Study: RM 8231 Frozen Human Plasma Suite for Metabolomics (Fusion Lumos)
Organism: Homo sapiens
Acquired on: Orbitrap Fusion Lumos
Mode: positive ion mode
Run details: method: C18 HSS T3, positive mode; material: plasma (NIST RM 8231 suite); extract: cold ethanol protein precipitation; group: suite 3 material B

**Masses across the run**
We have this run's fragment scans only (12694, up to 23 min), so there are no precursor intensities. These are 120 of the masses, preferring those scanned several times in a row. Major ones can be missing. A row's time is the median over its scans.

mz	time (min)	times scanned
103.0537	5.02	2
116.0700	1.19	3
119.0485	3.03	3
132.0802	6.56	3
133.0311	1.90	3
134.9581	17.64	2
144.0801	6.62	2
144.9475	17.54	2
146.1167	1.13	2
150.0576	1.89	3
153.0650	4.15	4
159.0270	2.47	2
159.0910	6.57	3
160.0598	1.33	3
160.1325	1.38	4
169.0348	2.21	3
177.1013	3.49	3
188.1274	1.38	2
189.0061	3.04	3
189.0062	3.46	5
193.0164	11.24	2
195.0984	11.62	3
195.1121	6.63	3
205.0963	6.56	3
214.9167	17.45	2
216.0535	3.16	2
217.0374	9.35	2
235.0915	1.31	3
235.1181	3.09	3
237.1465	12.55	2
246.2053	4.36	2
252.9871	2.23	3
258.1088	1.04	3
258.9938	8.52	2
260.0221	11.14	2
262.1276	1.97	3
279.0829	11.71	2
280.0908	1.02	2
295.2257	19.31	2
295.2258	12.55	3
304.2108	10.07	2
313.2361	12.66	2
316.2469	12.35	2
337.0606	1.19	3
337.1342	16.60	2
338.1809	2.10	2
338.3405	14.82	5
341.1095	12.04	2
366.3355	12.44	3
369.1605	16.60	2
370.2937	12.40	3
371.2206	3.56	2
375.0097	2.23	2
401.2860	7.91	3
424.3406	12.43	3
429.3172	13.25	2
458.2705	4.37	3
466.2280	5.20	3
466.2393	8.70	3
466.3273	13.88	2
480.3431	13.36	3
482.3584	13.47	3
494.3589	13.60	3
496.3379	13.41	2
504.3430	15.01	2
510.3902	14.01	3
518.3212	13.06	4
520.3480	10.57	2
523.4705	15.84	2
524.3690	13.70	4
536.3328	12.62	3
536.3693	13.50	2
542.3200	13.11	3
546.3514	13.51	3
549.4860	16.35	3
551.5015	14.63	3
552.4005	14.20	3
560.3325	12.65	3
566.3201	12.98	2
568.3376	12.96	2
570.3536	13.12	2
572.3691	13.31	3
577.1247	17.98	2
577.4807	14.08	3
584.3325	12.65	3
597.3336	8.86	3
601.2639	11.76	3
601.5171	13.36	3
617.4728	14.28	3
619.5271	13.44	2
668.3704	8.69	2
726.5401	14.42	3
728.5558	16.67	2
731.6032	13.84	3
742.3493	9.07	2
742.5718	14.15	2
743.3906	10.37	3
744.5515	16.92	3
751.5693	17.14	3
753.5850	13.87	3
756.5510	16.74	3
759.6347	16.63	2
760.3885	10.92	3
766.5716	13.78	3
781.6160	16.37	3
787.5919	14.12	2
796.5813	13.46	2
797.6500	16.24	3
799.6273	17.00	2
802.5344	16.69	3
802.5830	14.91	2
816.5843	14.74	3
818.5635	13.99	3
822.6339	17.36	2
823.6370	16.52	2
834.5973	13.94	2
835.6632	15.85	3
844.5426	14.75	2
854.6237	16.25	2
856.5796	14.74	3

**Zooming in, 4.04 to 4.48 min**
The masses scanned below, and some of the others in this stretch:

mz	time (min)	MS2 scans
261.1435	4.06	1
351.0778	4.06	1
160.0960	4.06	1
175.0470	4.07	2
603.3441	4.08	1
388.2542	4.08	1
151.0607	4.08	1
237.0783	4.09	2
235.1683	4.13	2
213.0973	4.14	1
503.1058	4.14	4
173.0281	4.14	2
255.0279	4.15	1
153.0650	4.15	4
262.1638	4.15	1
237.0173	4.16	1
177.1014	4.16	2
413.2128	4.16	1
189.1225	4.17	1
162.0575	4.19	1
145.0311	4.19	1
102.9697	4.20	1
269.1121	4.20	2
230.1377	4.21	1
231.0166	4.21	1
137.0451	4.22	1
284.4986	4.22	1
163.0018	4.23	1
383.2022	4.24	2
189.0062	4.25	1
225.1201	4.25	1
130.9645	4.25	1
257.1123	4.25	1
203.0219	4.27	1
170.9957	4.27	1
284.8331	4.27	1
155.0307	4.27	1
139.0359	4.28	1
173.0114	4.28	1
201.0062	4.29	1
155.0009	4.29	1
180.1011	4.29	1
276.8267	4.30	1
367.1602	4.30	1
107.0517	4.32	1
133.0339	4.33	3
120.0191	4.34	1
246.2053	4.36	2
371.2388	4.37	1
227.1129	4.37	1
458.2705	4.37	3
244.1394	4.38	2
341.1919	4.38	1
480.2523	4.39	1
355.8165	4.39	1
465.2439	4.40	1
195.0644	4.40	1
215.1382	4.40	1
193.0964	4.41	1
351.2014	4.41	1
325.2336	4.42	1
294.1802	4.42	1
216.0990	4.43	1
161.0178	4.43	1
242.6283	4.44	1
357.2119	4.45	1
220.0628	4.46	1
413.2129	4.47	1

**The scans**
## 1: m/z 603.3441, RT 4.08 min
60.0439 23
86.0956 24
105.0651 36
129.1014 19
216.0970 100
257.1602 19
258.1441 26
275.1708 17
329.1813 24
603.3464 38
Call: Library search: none. No formula scored well. Small ions: 129.1014 C6H13N2O+, 105.0651 C3H9N2O2+, 86.0956 C5H12N+, 60.0439 C2H6NO+. Commonly read as 86.0956 (leucine or isoleucine immonium), though other structures fit.

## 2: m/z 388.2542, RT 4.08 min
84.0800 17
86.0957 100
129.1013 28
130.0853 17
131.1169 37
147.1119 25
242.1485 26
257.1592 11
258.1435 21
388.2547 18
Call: Tentatively isoleucylglutaminyllysine, CCC(C)C(N)C(=O)NC(CCC(N)=O)C(=O)NC(CCCCN)C(=O)O or a related isomer (C17H33N5O5, [M+H]+).
Peak assignments: m/z 84.0800 C5H10N+; m/z 86.0957 C5H12N+; m/z 129.1013 C6H13N2O+; m/z 130.0853 C6H12NO2+; m/z 131.1169 C6H15N2O+; m/z 147.1119 C6H15N2O2+; m/z 242.1485 C11H20N3O3+ (C6H14N2O2 lost); m/z 257.1592 C11H21N4O3+ (C6H13NO2 lost); m/z 258.1435 C11H20N3O4+ (C6H14N2O lost); m/z 388.2547 precursor

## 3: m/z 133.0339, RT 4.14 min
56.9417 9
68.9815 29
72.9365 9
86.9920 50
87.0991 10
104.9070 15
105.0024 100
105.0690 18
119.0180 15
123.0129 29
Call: Probably not a sample metabolite as such: magnesium adduct ion, MgC3H9O4+.

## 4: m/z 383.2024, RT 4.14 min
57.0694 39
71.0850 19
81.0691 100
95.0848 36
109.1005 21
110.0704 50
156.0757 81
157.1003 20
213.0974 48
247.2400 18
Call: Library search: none. Candidate ion formulas, none certain: C16H27N6O5+, score 0.24. Small ions: 157.1003 C12H13+, 156.0757 C6H10N3O2+, 110.0704 C5H8N3+, 109.1005 C8H13+, 95.0848 C7H11+, 81.0691 C6H9+, 71.0850 C5H11+, 57.0694 C4H9+. Commonly read as 110.0704 (histidine immonium), though other structures fit.

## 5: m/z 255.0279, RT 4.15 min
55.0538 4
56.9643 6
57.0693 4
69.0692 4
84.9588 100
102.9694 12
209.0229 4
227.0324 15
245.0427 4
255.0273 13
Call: Probably not a sample metabolite as such: calcium adduct ion, CaC8H11N2O5+.

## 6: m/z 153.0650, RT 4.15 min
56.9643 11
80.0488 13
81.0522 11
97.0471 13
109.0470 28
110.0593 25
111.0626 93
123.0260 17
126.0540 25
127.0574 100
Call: Tentative composition C7H9N2O2+. Some main peaks are unassigned, so the spectrum may be mixed.

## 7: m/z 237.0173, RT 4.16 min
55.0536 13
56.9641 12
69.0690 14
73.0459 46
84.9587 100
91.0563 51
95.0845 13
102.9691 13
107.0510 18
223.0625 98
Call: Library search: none. No formula scored well. Small ions: 55.0536 C4H7+.

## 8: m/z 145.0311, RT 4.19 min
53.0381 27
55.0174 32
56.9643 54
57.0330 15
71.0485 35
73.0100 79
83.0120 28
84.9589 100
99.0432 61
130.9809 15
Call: Tentative composition C6H9O2S+. Another ion of the same compound would help confirm this.
Peak assignments: m/z 53.0381 C4H5+ (C2H4O2S lost); m/z 55.0174 C3H3O+ (C3H6OS lost); m/z 57.0330 C3H5O+ (C3H4OS lost); m/z 71.0485 C4H7O+ (C2H2OS lost); m/z 73.0100 C3H5S+ (C3H4O2 lost); m/z 83.0120 C4H3O2+ (C2H6S lost); m/z 99.0432 C5H7O2+ (CH2S lost)

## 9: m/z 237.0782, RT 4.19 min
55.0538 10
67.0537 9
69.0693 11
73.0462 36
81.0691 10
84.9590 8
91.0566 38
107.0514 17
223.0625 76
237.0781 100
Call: Likely siloxane background ion.

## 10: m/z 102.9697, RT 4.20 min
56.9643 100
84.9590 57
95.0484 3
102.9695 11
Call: Probably not a sample metabolite as such: calcium adduct ion, CaCH3O3+.

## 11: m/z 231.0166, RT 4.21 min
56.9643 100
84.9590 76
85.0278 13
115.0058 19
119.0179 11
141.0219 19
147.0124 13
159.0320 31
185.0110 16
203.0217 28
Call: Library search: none. No formula scored well. Mass differences fit CO to 203.0217, CH2O2 to 185.0110, C6H10O4 to 84.9590. Small ions: 85.0278 C4H5O2+.

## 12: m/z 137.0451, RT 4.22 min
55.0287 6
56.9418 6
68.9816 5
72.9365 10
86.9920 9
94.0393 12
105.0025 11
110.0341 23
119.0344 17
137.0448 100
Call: Likely formula C5H4N4O ([M+H]+, ion C5H5N4O+).

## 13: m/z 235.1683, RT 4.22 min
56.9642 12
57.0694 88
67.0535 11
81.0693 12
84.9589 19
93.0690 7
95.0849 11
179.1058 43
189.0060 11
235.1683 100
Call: Tentatively 3,5-Ditert-butyl-4-hydroxybenzaldehyde, CC(C)(C)c1cc(C=O)cc(C(C)(C)C)c1O or a related isomer (C15H22O2, [M+H]+).
Possible structures for C15H22O2 [M+H]+ (probability): 3,5-Ditert-butyl-4-hydroxybenzaldehyde, CC(C)(C)c1cc(C=O)cc(C(C)(C)C)c1O 0.18; 3,5-Di-tert-butylsalicylaldehyde, CC(C)(C)c1cc(C=O)c(O)c(C(C)(C)C)c1 0.12; something else 0.70
Peak assignments: m/z 57.0694 C4H9+ (C11H14O2 lost); m/z 67.0535 C5H7+ (C10H16O2 lost); m/z 81.0693 C6H9+ (C9H14O2 lost); m/z 93.0690 C7H9+ (C8H14O2 lost); m/z 95.0849 C7H11+ (C8H12O2 lost); m/z 179.1058 C11H15O2+ (C4H8 lost); m/z 235.1683 precursor

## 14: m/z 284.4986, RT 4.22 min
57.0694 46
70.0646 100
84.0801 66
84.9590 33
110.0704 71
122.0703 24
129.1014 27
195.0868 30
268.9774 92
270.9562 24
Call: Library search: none. No formula scored well. Small ions: 84.0801 C5H10N+, 70.0646 C4H8N+, 57.0694 C4H9+. Commonly read as 84.0801 (lysine or pipecolate immonium), 70.0646 (proline immonium), though other structures fit.

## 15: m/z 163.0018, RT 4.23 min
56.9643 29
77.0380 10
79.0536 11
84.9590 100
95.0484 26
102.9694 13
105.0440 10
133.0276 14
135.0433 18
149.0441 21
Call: Probably not a sample metabolite as such: calcium adduct ion, CaC2H7N2O4+.

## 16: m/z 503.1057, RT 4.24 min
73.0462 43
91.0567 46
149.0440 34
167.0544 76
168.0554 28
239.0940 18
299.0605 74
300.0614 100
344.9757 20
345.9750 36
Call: Likely siloxane background ion.

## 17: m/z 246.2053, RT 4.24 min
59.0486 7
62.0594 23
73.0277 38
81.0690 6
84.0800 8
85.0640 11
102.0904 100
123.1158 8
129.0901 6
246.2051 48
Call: Likely CC1(C)CC(OCCO)CC(C)(C)N1CCO (C13H27NO3, [M+H]+).
Possible structures for C13H27NO3 [M+H]+ (probability): CC1(C)CC(OCCO)CC(C)(C)N1CCO 0.72; 1,3-bis(2-hydroxyethyl)-2,2,6,6-tetramethylpiperidin-4-ol, CC1(C)CC(O)C(CCO)C(C)(C)N1CCO 0.03; something else 0.25
Peak assignments: m/z 59.0486 C3H7O+ (C10H21NO2 lost); m/z 62.0594 C2H8NO+ (C11H20O2 lost); m/z 73.0277 C3H5O2+ (C10H23NO lost); m/z 81.0690 C6H9+; m/z 84.0800 C5H10N+ tetrahydropyridinium (piperidine type); m/z 85.0640 C5H9O+ (C8H19NO2 lost); m/z 102.0904 C5H12NO+ (C8H16O2 lost); m/z 123.1158 C9H15+; m/z 129.0901 C7H13O2+ (C6H15NO lost); m/z 246.2051 precursor

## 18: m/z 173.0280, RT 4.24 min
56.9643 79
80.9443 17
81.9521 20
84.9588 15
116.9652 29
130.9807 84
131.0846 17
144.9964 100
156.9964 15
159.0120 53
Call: Likely inorganic or metal-containing ion. A better scan would help confirm this.

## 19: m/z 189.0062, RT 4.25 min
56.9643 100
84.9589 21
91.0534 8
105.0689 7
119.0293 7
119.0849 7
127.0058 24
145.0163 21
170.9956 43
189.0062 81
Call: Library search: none. No formula scored well. Mass differences fit H2O to 170.9956, CO2 to 145.0163, C5H8O4 to 56.9643.

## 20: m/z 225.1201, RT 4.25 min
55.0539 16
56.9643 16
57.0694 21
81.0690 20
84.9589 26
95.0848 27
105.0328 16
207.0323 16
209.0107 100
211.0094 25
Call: Tentative composition C9H18N2NaO3+. Another ion of the same compound would help confirm this.

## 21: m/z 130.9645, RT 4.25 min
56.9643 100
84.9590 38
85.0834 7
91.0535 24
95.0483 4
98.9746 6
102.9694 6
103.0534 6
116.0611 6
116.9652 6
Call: Probably not a sample metabolite as such: calcium adduct ion, CaC2H3O4+. A better scan would help confirm this.

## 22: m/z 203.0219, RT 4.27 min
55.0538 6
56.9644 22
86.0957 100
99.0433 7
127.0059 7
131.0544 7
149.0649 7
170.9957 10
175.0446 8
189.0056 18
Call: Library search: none. No formula scored well. Mass differences fit CH4O to 170.9957, C6H10O4 to 56.9644. Small ions: 99.0433 C5H7O2+, 55.0538 C4H7+.

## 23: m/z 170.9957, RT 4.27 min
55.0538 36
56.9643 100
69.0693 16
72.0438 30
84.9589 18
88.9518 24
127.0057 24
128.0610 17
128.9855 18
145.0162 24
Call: Probably not a sample metabolite as such: calcium adduct ion, CaC5H7O4+.

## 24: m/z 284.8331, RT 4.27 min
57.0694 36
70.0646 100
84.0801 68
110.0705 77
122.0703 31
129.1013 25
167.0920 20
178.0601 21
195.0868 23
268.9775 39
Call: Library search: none. No formula scored well. Small ions: 84.0801 C5H10N+, 70.0646 C4H8N+, 57.0694 C4H9+. Commonly read as 84.0801 (lysine or pipecolate immonium), 70.0646 (proline immonium), though other structures fit.

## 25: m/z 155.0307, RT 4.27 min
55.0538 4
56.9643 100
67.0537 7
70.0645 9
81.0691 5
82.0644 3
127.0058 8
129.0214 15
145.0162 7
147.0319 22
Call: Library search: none. No formula scored well.

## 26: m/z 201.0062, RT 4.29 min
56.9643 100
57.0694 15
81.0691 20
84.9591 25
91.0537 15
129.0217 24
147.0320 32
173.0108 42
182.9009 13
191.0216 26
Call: Probably not a sample metabolite as such: calcium adduct ion, CaC6H9O5+.

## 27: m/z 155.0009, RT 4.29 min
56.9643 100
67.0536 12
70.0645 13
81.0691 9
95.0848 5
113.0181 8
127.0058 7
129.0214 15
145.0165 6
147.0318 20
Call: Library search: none. No formula scored well.

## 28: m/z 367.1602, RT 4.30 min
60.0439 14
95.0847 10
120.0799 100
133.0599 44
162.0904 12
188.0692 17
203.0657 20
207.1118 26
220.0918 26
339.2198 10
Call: Tentatively Phe-Ser-Asn, NC(=O)CC(NC(=O)C(CO)NC(=O)C(N)Cc1ccccc1)C(=O)O or a related isomer (C16H22N4O6, [M+H]+). Class: Polypeptides.
Peak assignments: m/z 60.0439 C2H6NO+; m/z 95.0847 C7H11+; m/z 120.0799 C8H10N+; m/z 133.0599 C4H9N2O3+; m/z 162.0904 C10H12NO+; m/z 188.0692 C11H10NO2+ (C5H13N3O4 lost); m/z 203.0657 C7H11N2O5+ (C9H12N2O lost); m/z 207.1118 C11H15N2O2+ (C5H8N2O4 lost); m/z 220.0918 C7H14N3O5+ (C9H9NO lost)

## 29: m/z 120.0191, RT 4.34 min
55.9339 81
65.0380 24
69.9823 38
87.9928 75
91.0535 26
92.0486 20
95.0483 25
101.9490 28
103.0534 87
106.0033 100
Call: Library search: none. No formula scored well. Mass differences fit CH4O to 87.9928. Small ions: 65.0380 C5H5+.

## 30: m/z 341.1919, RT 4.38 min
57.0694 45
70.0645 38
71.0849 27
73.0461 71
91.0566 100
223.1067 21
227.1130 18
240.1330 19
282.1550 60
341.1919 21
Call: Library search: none. No formula scored well. Small ions: 71.0849 C5H11+, 70.0645 C4H8N+, 57.0694 C4H9+. Commonly read as 70.0645 (proline immonium), though other structures fit.

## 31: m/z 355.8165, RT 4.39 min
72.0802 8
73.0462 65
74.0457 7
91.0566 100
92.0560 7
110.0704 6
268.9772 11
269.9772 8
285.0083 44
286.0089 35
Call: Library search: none. No formula scored well. Small ions: 110.0704 C5H8N3+, 72.0802 C4H10N+.

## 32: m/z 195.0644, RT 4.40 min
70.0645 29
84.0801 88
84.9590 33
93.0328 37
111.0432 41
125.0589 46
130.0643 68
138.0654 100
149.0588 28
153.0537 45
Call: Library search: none. No formula scored well. Mass differences fit C2H2O to 153.0537, CH2O2 to 149.0588. Small ions: 153.0537 C8H9O3+, 138.0654 C6H8N3O+, 130.0643 C9H8N+, 125.0589 C7H9O2+, 111.0432 C6H7O2+, 93.0328 C6H5O+. Commonly read as 130.0643 (indole methylene), though other structures fit.

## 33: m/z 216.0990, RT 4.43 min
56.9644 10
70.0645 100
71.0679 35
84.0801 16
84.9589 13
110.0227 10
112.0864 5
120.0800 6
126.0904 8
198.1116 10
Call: Tentative composition C11H15NNaO2+. Another ion of the same compound would help confirm this.
Peak assignments: m/z 70.0645 C4H8N+ (C7H7NaO2 lost); m/z 84.0801 C5H10N+ (C6H5NaO2 lost); m/z 110.0227 C5H4NO2+ (C6H11Na lost); m/z 120.0800 C8H10N+ (C3H5NaO2 lost); m/z 126.0904 C7H12NO+ (C4H3NaO lost)

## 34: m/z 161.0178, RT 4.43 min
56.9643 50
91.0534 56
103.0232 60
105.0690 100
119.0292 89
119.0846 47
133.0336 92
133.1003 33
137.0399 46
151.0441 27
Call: Likely inorganic or metal-containing ion. A better scan would help confirm this.

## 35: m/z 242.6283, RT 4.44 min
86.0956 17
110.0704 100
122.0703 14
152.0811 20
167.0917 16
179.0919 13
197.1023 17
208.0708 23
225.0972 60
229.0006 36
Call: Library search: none. No formula scored well.

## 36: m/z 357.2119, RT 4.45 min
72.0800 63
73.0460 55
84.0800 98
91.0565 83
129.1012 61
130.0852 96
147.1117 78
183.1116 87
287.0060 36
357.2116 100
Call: Likely formula C16H28N4O5 ([M+H]+, ion C16H29N4O5+). Class: Polypeptides.
Possible structures (probability): PyroGlu-Val-Lys, CC(C)C(NC(=O)C1CCC(=O)N1)C(=O)NC(CCCCN)C(=O)O as [M+H]+ 0.47; glutamylvalyllysine, CC(C)C(NC(=O)C(N)CCC(=O)O)C(=O)NC(CCCCN)C(=O)O as [M+H-H2O]+ 0.08; something else 0.45
Peak assignments: m/z 72.0800 C4H10N+; m/z 84.0800 C5H10N+; m/z 129.1012 C6H13N2O+; m/z 130.0852 C6H12NO2+; m/z 147.1117 C6H15N2O2+; m/z 183.1116 C9H15N2O2+ (C7H14N2O3 lost); m/z 357.2116 precursor

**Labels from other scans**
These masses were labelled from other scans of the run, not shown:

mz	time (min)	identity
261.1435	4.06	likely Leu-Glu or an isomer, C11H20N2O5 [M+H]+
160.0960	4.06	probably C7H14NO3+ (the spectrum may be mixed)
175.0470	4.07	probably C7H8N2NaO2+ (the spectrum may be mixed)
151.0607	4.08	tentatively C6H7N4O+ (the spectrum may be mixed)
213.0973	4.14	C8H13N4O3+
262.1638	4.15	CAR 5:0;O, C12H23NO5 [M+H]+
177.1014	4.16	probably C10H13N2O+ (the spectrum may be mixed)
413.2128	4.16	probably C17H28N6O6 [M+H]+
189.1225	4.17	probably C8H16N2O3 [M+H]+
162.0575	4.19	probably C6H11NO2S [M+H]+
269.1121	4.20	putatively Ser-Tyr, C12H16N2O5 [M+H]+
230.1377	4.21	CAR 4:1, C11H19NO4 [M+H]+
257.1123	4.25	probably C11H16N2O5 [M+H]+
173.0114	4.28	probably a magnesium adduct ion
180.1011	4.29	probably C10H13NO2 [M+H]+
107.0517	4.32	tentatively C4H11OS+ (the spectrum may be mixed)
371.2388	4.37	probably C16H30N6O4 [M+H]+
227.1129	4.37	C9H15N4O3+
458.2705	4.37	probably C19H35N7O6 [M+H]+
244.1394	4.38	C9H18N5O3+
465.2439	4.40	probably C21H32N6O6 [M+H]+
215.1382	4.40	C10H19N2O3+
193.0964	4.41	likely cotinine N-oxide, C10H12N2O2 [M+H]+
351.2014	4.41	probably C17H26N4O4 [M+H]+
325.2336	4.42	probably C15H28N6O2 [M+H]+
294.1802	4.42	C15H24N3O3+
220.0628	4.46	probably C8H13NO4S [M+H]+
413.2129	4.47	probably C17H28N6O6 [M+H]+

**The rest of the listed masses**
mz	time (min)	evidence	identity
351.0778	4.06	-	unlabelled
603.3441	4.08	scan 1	unlabelled
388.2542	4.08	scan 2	tentatively isoleucylglutaminyllysine or an isomer, C17H33N5O5 [M+H]+
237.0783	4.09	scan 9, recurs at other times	probably a siloxane background ion (perhaps background, or a peak's tail)
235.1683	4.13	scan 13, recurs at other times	tentatively 3,5-Ditert-butyl-4-hydroxybenzaldehyde or an isomer, C15H22O2 [M+H]+, usually a lab contaminant (perhaps background, or a peak's tail)
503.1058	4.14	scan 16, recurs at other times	probably a siloxane background ion (perhaps background, or a peak's tail)
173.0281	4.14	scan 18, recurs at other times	probably an inorganic or metal-containing ion (perhaps background, or a peak's tail)
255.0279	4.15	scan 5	probably a calcium adduct ion
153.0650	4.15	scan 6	tentatively C7H9N2O2+ (the spectrum may be mixed)
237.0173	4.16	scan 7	unlabelled
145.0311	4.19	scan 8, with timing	probably [M+H-NH3]+ of the molecule that gives 162.0575 (C6H11NO2S)
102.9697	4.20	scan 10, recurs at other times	probably a calcium adduct ion (perhaps background, or a peak's tail)
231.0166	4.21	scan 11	unlabelled
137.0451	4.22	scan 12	probably C5H4N4O [M+H]+
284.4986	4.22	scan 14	unlabelled
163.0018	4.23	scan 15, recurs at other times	probably a calcium adduct ion (perhaps background, or a peak's tail)
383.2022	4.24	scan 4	unlabelled
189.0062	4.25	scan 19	unlabelled
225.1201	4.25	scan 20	tentatively C9H18N2NaO3+
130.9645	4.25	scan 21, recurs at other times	probably a calcium adduct ion (perhaps background, or a peak's tail)
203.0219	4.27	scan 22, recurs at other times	unlabelled (perhaps background, or a peak's tail)
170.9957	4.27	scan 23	probably a calcium adduct ion
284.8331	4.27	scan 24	unlabelled
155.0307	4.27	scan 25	unlabelled
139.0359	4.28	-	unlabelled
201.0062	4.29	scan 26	probably a calcium adduct ion
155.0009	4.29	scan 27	unlabelled
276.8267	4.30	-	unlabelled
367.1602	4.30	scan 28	tentatively Phe-Ser-Asn or an isomer, C16H22N4O6 [M+H]+
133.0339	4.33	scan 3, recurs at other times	probably a magnesium adduct ion (perhaps background, or a peak's tail)
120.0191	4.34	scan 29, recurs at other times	unlabelled (perhaps background, or a peak's tail)
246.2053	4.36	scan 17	likely CC1(C)CC(OCCO)CC(C)(C)N1CCO, C13H27NO3 [M+H]+, usually a lab contaminant
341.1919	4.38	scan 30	unlabelled
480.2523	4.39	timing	probably [M+Na]+ of the molecule that gives 458.2705 (C19H35N7O6)
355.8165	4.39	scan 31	unlabelled
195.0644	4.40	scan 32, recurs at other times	unlabelled (perhaps background, or a peak's tail)
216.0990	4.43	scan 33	tentatively C11H15NNaO2+
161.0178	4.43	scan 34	probably an inorganic or metal-containing ion
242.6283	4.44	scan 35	unlabelled
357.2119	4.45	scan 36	probably C16H28N4O5 [M+H]+

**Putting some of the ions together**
- At 4.19 min, 2 masses probably come from one molecule, C6H11NO2S: 162.0575 [M+H]+ and 145.0311 [M+H-NH3]+.
- At 4.37 min, 2 masses probably come from one molecule, C19H35N7O6: 458.2705 [M+H]+ and 480.2523 [M+Na]+.